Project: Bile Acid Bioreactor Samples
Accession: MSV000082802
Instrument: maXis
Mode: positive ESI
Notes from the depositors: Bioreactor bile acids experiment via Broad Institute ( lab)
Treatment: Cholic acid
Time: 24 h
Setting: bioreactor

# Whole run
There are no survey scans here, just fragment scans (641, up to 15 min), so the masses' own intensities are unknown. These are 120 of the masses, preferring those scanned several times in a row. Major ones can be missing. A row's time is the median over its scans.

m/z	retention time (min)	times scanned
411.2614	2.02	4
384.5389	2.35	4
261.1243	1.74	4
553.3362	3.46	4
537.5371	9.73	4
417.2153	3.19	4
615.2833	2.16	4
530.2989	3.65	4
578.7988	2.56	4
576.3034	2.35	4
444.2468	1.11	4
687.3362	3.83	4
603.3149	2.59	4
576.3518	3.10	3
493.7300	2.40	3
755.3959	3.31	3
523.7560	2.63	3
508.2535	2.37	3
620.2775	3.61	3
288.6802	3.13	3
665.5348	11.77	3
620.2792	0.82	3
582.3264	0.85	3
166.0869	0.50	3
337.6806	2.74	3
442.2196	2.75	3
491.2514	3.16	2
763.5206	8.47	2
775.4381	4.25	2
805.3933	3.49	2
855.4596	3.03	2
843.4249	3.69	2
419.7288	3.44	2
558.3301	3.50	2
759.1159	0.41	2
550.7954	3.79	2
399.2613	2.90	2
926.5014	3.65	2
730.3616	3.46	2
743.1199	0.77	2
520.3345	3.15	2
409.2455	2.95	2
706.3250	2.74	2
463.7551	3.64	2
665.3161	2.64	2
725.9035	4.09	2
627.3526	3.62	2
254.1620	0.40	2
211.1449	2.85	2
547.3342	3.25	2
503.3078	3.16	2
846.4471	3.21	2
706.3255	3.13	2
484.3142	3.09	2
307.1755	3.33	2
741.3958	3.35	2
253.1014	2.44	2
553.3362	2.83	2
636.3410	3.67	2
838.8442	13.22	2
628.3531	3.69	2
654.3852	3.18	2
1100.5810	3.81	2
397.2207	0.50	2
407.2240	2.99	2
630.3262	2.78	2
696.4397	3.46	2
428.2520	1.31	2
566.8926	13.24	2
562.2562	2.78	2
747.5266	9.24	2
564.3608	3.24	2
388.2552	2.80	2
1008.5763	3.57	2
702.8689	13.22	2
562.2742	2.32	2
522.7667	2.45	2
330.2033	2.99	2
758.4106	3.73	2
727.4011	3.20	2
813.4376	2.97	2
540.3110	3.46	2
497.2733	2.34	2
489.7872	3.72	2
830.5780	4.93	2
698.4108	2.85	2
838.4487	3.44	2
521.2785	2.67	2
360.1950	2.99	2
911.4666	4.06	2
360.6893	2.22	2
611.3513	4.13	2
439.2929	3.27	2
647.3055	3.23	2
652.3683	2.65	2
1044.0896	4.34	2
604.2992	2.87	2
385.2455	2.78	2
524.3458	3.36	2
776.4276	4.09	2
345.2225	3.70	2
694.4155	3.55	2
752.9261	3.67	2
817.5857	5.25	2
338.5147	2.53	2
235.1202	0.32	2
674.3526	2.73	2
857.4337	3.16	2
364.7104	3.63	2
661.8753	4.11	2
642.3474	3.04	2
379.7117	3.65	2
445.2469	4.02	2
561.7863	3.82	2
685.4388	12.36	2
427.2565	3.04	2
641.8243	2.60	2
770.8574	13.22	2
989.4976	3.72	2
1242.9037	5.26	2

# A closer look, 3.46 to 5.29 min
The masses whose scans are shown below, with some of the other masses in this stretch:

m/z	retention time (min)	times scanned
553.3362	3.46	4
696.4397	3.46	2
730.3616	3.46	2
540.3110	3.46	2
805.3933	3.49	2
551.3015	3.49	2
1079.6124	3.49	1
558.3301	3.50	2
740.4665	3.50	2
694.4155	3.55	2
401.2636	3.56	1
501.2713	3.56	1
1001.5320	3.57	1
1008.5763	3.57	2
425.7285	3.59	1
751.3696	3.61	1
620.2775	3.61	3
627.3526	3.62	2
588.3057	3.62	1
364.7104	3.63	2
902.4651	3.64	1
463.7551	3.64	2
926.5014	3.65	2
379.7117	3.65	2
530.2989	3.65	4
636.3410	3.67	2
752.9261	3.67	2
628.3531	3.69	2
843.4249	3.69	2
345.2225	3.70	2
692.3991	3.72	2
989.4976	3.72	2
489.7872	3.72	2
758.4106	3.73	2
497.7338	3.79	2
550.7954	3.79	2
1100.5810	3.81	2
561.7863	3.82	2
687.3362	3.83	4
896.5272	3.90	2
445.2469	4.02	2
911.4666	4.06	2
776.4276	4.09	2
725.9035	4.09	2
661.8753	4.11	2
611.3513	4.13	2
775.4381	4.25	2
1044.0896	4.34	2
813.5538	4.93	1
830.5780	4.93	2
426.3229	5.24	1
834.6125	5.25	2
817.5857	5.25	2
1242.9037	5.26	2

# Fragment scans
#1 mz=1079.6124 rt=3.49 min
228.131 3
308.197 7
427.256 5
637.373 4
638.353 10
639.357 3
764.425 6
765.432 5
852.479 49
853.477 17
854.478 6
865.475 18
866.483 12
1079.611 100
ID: [M+H]+ of C49H82N12O15; a weak lead is CCC(C)C(NC(=O)C(N)CC(N)=O)C(=O)N1CCCC1C(=O)N1CCCC1C(=O)NC(CC(C)C)C(=O)NC(C(=O)NC(CCC(N)=O)C(=O)NC(C(=O)N1CCCC1C(=O)NC(C(=O)O)C(C)C)C(C)O)C(C)O or something close to it. Confidence 0.50.
Chance of each structure for C49H82N12O15 [M+H]+: CCC(C)C(NC(=O)C(N)CC(N)=O)C(=O)N1CCCC1C(=O)N1CCCC1C(=O)NC(CC(C)C)C(=O)NC(C(=O)NC(CCC(N)=O)C(=O)NC(C(=O)N1CCCC1C(=O)NC(C(=O)O)C(C)C)C(C)O)C(C)O, p=0.34; CC(C)CC(NC(=O)C1CCCN1C(=O)C1CCCN1C(=O)C(CC(C)C)NC(=O)C(N)CC(N)=O)C(=O)NC(C(=O)NC(CCC(N)=O)C(=O)NC(C(=O)N1CCCC1C(=O)NC(C(=O)O)C(C)C)C(C)O)C(C)O (in silico), p=0.03; none of these, p=0.63
Peaks: 1079.611: C49H83N12O15+ (precursor); 866.483: C36H68N9O15+; 865.475: C34H65N12O14+; 853.477: C38H65N10O12+; 852.479: C34H66N11O14+; 308.197: C16H26N3O3+

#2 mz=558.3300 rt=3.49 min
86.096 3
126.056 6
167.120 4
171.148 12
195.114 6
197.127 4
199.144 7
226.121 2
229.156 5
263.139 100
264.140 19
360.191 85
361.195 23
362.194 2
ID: Likely CC(C)C(N)C(=O)NC(C(=O)N1CCCC1C(=O)N1CCCC1C(=O)NC(Cc1ccccc1)C(=O)O)C(C)C or a close isomer (C29H43N5O6, [M+H]+). Confidence 0.77. Class: Polypeptides.
Peaks: 360.191: C19H26N3O4+; 263.139: C14H19N2O3+; 199.144: C10H19N2O2+; 126.056: C6H8NO2+

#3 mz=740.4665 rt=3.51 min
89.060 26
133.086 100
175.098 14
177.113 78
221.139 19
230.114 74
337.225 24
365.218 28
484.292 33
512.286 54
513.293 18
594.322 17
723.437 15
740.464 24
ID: Ion formula probably C32H70NO17+. Confidence 0.81.
Peaks: 740.464: C32H70NO17+ (precursor); 723.437: C32H67O17+; 365.218: C17H33O8+; 337.225: C19H31NO4+•; 221.139: C10H21O5+; 177.113: C8H17O4+; 175.098: C11H13NO+•; 133.086: C6H13O3+; 89.060: C4H9O2+

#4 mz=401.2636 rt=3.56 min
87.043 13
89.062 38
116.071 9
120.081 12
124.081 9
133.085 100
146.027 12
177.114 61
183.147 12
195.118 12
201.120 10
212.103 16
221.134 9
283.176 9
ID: By mass alone: 120.081 C8H10N+, 116.071 C5H10NO2+. No formula scored well. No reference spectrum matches.

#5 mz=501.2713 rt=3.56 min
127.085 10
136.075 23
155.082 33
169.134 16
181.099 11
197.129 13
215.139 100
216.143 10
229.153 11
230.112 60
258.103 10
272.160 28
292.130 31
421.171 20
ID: By mass alone: 169.134 C9H17N2O+, 155.082 C7H11N2O2+. No formula scored well. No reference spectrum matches.

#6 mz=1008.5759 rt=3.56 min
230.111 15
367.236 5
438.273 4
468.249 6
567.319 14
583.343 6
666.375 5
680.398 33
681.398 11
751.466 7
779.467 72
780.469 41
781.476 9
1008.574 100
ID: [M+H]+ of C46H77N11O14; a weak lead is CCC(C)C(NC(=O)C(CCC(=O)O)NC(=O)C(CC(C)C)NC(=O)C(CCC(N)=O)NC(=O)C1CCCN1C(=O)C(N)C(C)C)C(=O)NC(C(=O)N1CCCC1C(=O)NC(CC(N)=O)C(=O)O)C(C)C or something close to it. Confidence 0.52.
Chance of each structure for C46H77N11O14 [M+H]+: CCC(C)C(NC(=O)C(CCC(=O)O)NC(=O)C(CC(C)C)NC(=O)C(CCC(N)=O)NC(=O)C1CCCN1C(=O)C(N)C(C)C)C(=O)NC(C(=O)N1CCCC1C(=O)NC(CC(N)=O)C(=O)O)C(C)C, p=0.41; none of these, p=0.59
Peaks: 1008.574: C46H78N11O14+ (precursor); 468.249: C26H34N3O5+; 438.273: C22H32N9O+

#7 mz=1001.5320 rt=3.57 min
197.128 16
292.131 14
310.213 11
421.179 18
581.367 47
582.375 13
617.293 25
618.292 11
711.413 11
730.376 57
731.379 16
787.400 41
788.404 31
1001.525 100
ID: Ion formula probably C47H73N10O14+. A better scan would help confirm this. Confidence 0.79.
Chance of each structure for C47H72N10O14 [M+H]+: CC(C)CC(NC(=O)C(NC(=O)C1CCCN1C(=O)C(CCC(=O)O)NC(=O)C(CCC(N)=O)NC(=O)C(N)Cc1ccc(O)cc1)C(C)C)C(=O)NCC(=O)N1CCCC1C(=O)NC(C(=O)O)C(C)C, p=0.10; none of these, p=0.90
Peaks: 1001.525: C47H73N10O14+ (precursor); 788.404: C34H58N7O14+; 310.213: C16H28N3O3+; 292.131: C15H14N7+; 197.128: C10H17N2O2+

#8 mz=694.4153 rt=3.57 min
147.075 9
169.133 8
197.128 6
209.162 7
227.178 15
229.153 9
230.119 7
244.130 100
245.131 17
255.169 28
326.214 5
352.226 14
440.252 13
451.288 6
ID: C33H56N7O9+; most likely C33H55N7O9 as [M+H]+. No structure assigned. Confidence 0.74.
Peaks: 451.288: C18H39N6O7+; 352.226: C21H28N4O+•; 326.214: C10H28N7O5+; 255.169: C11H21N5O2+•; 209.162: C7H21N4O3+; 197.128: C10H17N2O2+; 169.133: C9H17N2O+

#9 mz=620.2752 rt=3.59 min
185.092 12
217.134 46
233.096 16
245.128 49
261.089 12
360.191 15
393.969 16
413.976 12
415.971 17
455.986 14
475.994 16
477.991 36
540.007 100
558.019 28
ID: C29H42N5O8S+; most likely C29H41N5O8S as [M+H]+. No structure assigned. Some main peaks are unassigned, so the spectrum may be mixed.

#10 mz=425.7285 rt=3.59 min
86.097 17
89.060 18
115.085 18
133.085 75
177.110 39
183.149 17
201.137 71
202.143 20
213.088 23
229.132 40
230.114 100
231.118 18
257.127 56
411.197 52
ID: By mass alone: 89.060 C4H9O2+, 86.097 C5H12N+. Often a marker: 89.060 (polyethylene glycol unit), 86.097 (leucine or isoleucine immonium); isomers are possible. No formula scored well. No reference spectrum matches.

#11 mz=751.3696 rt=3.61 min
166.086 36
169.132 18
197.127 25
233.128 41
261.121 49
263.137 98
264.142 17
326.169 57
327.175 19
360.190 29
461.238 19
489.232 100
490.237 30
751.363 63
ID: Likely CC(C)C(NC(=O)C1CCCN1C(=O)C(N)Cc1ccc(O)cc1)C(=O)NC(CCC(=O)O)C(=O)N1CCCC1C(=O)NC(Cc1ccccc1)C(=O)O or a close isomer (C38H50N6O10, [M+H]+). Confidence 0.77.
Peaks: 751.363: C38H51N6O10+ (precursor); 489.232: C21H35N3O10+•; 326.169: C13H22N6O4+•; 233.128: C13H17N2O2+; 197.127: C8H15N5O+•; 166.086: C9H12NO2+

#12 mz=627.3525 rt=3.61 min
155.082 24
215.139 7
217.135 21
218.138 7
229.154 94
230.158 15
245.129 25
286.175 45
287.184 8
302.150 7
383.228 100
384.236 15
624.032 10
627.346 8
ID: Ion formula C32H47N6O7+; adduct and structure open. Confidence 1.00.
Peaks: 627.346: C32H47N6O7+ (precursor); 384.236: C18H32N4O5+•; 302.150: C16H20N3O3+; 286.175: C13H24N3O4+; 245.129: C14H17N2O2+; 215.139: C10H19N2O3+; 155.082: C7H11N2O2+

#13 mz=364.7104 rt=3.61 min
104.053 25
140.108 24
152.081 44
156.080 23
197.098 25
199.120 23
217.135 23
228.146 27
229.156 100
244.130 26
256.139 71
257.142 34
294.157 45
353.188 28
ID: No formula scored well. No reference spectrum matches.

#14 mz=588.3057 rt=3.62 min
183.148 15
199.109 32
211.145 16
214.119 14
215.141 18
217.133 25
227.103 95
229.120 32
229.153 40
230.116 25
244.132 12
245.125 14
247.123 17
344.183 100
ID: C29H42N5O8+; most likely C29H41N5O8 as [M+H]+. No structure assigned. Confidence 0.91. Class: Polypeptides.
Chance of each structure for C29H41N5O8 [M+H]+: CC(C)C(NC(=O)C(CCC(=O)O)NC(=O)C1CCCN1C(=O)C(Cc1ccccc1)NC(=O)C1CCCN1)C(=O)O (in silico), p=0.18; CC(C)C(NC(=O)C(CCC(=O)O)NC(=O)C1CCCN1C(=O)C1CCCN1C(=O)C(N)Cc1ccccc1)C(=O)O (in silico), p=0.03; none of these, p=0.79
Peaks: 344.183: C17H28O7+•; 247.123: C17H15N2+; 245.125: C9H17N4O4+; 244.132: C13H16N4O+•; 230.116: C12H14N4O+•; 227.103: C10H15N2O4+; 217.133: C13H17N2O+; 215.141: C13H17N3+•; 214.119: C9H16N3O3+; 211.145: C11H19N2O2+; 199.109: C9H15N2O3+; 183.148: C10H19N2O+

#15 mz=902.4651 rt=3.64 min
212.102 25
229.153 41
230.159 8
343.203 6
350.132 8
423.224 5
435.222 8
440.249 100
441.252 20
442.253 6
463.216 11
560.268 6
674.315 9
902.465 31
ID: [M+H]+ of C42H63N9O13; a weak lead is CCC(C)C(NC(=O)C1CCCN1C(=O)C(CC(N)=O)NC(=O)C1CCCN1C(=O)C(NC(=O)C(CC(=O)O)NC(=O)C(CO)NC(=O)C(N)Cc1ccccc1)C(C)CC)C(=O)O or something close to it. Confidence 0.50. Class: Peptidomimetics.
Chance of each structure for C42H63N9O13 [M+H]+: CCC(C)C(NC(=O)C1CCCN1C(=O)C(CC(N)=O)NC(=O)C1CCCN1C(=O)C(NC(=O)C(CC(=O)O)NC(=O)C(CO)NC(=O)C(N)Cc1ccccc1)C(C)CC)C(=O)O, p=0.28; none of these, p=0.72
Peaks: 902.465: C42H64N9O13+ (precursor); 560.268: C22H38N7O10+; 440.249: C19H38NO10+; 435.222: C20H35O10+; 212.102: C9H14N3O3+

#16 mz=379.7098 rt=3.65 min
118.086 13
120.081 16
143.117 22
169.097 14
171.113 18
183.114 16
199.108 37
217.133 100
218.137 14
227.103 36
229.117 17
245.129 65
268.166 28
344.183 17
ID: By mass alone: 171.113 C8H15N2O2+, 169.097 C8H13N2O2+, 120.081 C8H10N+, 118.086 C5H12NO2+. Often a marker: 120.081 (phenylalanine immonium); isomers are possible. No formula scored well. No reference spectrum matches.

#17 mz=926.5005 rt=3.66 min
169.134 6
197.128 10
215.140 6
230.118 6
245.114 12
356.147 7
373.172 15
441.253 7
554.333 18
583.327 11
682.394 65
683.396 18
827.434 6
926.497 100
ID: C45H68N9O12+; most likely C45H67N9O12 as [M+H]+. No structure assigned. A better scan would help confirm this. Confidence 0.75.
Peaks: 926.497: C45H68N9O12+ (precursor); 441.253: C29H33N2O2+; 356.147: C16H18N7O3+; 230.118: C14H16NO2+; 197.128: C10H17N2O2+; 169.134: C9H17N2O+

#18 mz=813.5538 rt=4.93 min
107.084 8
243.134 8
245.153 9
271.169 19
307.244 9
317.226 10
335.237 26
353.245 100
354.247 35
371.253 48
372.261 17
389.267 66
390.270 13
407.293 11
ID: Ion formula probably C48H77O10+. This ion alone may not settle the call.

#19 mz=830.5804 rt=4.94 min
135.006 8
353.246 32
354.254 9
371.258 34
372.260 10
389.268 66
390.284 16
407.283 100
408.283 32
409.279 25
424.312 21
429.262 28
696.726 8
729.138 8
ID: Likely 3-alpha-7-beta-12-keto, CC(CCC(=O)O)C1CCC2C3C(O)CC4CC(O)CCC4(C)C3CC(=O)C12C (C24H38O5, [2M+NH4]+). Confidence 0.74. Class: Steroids and steroid derivatives. This ion alone may not settle the call.
Peaks: 424.312: C32H40+•; 409.279: C20H41O8+; 407.283: C27H37NO2+•; 390.284: C20H40NO6+; 389.268: C24H37O4+; 371.258: C24H35O3+

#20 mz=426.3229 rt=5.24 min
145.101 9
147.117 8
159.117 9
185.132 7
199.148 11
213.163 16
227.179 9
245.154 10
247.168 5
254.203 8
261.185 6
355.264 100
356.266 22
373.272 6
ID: cholic acid, C24H40O5, [M+NH4]+, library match (level 2). SMILES CC(CCC(=O)O)C1CCC2C3C(O)CC4CC(O)CCC4(C)C3CC(O)C12C.
Peaks: 355.264: C24H35O2+; 227.179: C17H23+; 213.163: C16H21+; 199.148: C15H19+; 185.132: C14H17+; 159.117: C12H15+; 147.117: C11H15+; 145.101: C11H13+

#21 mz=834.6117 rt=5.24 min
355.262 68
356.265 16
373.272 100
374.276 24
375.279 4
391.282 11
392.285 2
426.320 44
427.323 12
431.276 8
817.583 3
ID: Appears at about the same time as scan 20, and the two masses fit one molecule, C24H40O5, as [M+NH4]+ there and [2M+NH4]+ here. So this ion is probably C48H84NO10+.

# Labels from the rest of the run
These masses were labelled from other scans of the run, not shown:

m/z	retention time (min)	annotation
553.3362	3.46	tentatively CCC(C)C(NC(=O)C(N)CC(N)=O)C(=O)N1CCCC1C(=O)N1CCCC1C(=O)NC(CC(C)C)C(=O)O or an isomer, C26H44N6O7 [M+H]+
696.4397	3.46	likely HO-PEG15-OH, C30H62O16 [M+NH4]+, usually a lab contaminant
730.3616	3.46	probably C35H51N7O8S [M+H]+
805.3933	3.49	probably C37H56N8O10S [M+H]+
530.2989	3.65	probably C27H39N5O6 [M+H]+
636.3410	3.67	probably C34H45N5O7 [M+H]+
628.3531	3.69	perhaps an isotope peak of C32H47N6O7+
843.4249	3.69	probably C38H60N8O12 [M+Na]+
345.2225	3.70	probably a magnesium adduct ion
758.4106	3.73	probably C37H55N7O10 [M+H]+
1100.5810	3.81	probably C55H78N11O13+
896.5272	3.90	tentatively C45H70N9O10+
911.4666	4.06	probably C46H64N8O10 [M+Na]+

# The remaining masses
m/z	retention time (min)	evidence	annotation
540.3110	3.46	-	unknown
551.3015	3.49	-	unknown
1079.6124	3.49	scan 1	tentatively CCC(C)C(NC(=O)C(N)CC(N)=O)C(=O)N1CCCC1C(=O)N1CCCC1C(=O)NC(CC(C)C)C(=O)NC(C(=O)NC(CCC(N)=O)C(=O)NC(C(=O)N1CCCC1C(=O)NC(C(=O)O)C(C)C)C(C)O)C(C)O or an isomer, C49H82N12O15 [M+H]+
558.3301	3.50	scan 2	likely CC(C)C(N)C(=O)NC(C(=O)N1CCCC1C(=O)N1CCCC1C(=O)NC(Cc1ccccc1)C(=O)O)C(C)C or an isomer, C29H43N5O6 [M+H]+
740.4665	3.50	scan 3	tentatively C32H70NO17+
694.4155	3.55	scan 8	probably C33H55N7O9 [M+H]+
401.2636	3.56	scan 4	unknown
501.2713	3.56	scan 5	unknown
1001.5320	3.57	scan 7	tentatively C47H73N10O14+
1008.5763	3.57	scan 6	tentatively CCC(C)C(NC(=O)C(CCC(=O)O)NC(=O)C(CC(C)C)NC(=O)C(CCC(N)=O)NC(=O)C1CCCN1C(=O)C(N)C(C)C)C(=O)NC(C(=O)N1CCCC1C(=O)NC(CC(N)=O)C(=O)O)C(C)C or an isomer, C46H77N11O14 [M+H]+
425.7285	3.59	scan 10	unknown
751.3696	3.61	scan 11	likely CC(C)C(NC(=O)C1CCCN1C(=O)C(N)Cc1ccc(O)cc1)C(=O)NC(CCC(=O)O)C(=O)N1CCCC1C(=O)NC(Cc1ccccc1)C(=O)O or an isomer, C38H50N6O10 [M+H]+
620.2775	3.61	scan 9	probably C29H41N5O8S [M+H]+ (the spectrum may be mixed)
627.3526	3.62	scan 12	C32H47N6O7+
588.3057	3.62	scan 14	probably C29H41N5O8 [M+H]+
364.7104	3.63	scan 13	unknown
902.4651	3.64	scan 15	tentatively CCC(C)C(NC(=O)C1CCCN1C(=O)C(CC(N)=O)NC(=O)C1CCCN1C(=O)C(NC(=O)C(CC(=O)O)NC(=O)C(CO)NC(=O)C(N)Cc1ccccc1)C(C)CC)C(=O)O or an isomer, C42H63N9O13 [M+H]+
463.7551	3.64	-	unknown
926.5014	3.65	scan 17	probably C45H67N9O12 [M+H]+
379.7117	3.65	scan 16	unknown
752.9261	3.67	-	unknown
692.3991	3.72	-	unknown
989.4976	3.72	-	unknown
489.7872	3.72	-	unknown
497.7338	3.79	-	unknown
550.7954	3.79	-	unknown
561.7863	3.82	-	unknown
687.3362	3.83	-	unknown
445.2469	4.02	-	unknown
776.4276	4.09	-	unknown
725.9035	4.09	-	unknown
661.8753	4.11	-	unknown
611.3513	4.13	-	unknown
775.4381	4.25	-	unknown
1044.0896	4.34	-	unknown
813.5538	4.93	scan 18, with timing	probably [2M+H]+ of the molecule that gives 830.5780 (likely 3-alpha-7-beta-12-keto)
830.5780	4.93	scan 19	likely 3-alpha-7-beta-12-keto, C24H38O5 [2M+NH4]+
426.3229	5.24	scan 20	putatively cholic acid, C24H40O5 [M+NH4]+
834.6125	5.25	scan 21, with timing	probably [2M+NH4]+ of the molecule that gives 426.3229 (putatively cholic acid)
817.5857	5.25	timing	probably [2M+H]+ of the molecule that gives 426.3229 (putatively cholic acid)
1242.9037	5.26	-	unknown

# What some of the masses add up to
- At 4.93 min, 2 masses probably come from one molecule, likely 3-alpha-7-beta-12-keto (C24H38O5): 830.5780 [2M+NH4]+ and 813.5538 [2M+H]+.
- At 5.24 min, 3 masses probably come from one molecule, putatively cholic acid (C24H40O5): 426.3229 [M+NH4]+, 817.5857 [2M+H]+ and 834.6125 [2M+NH4]+.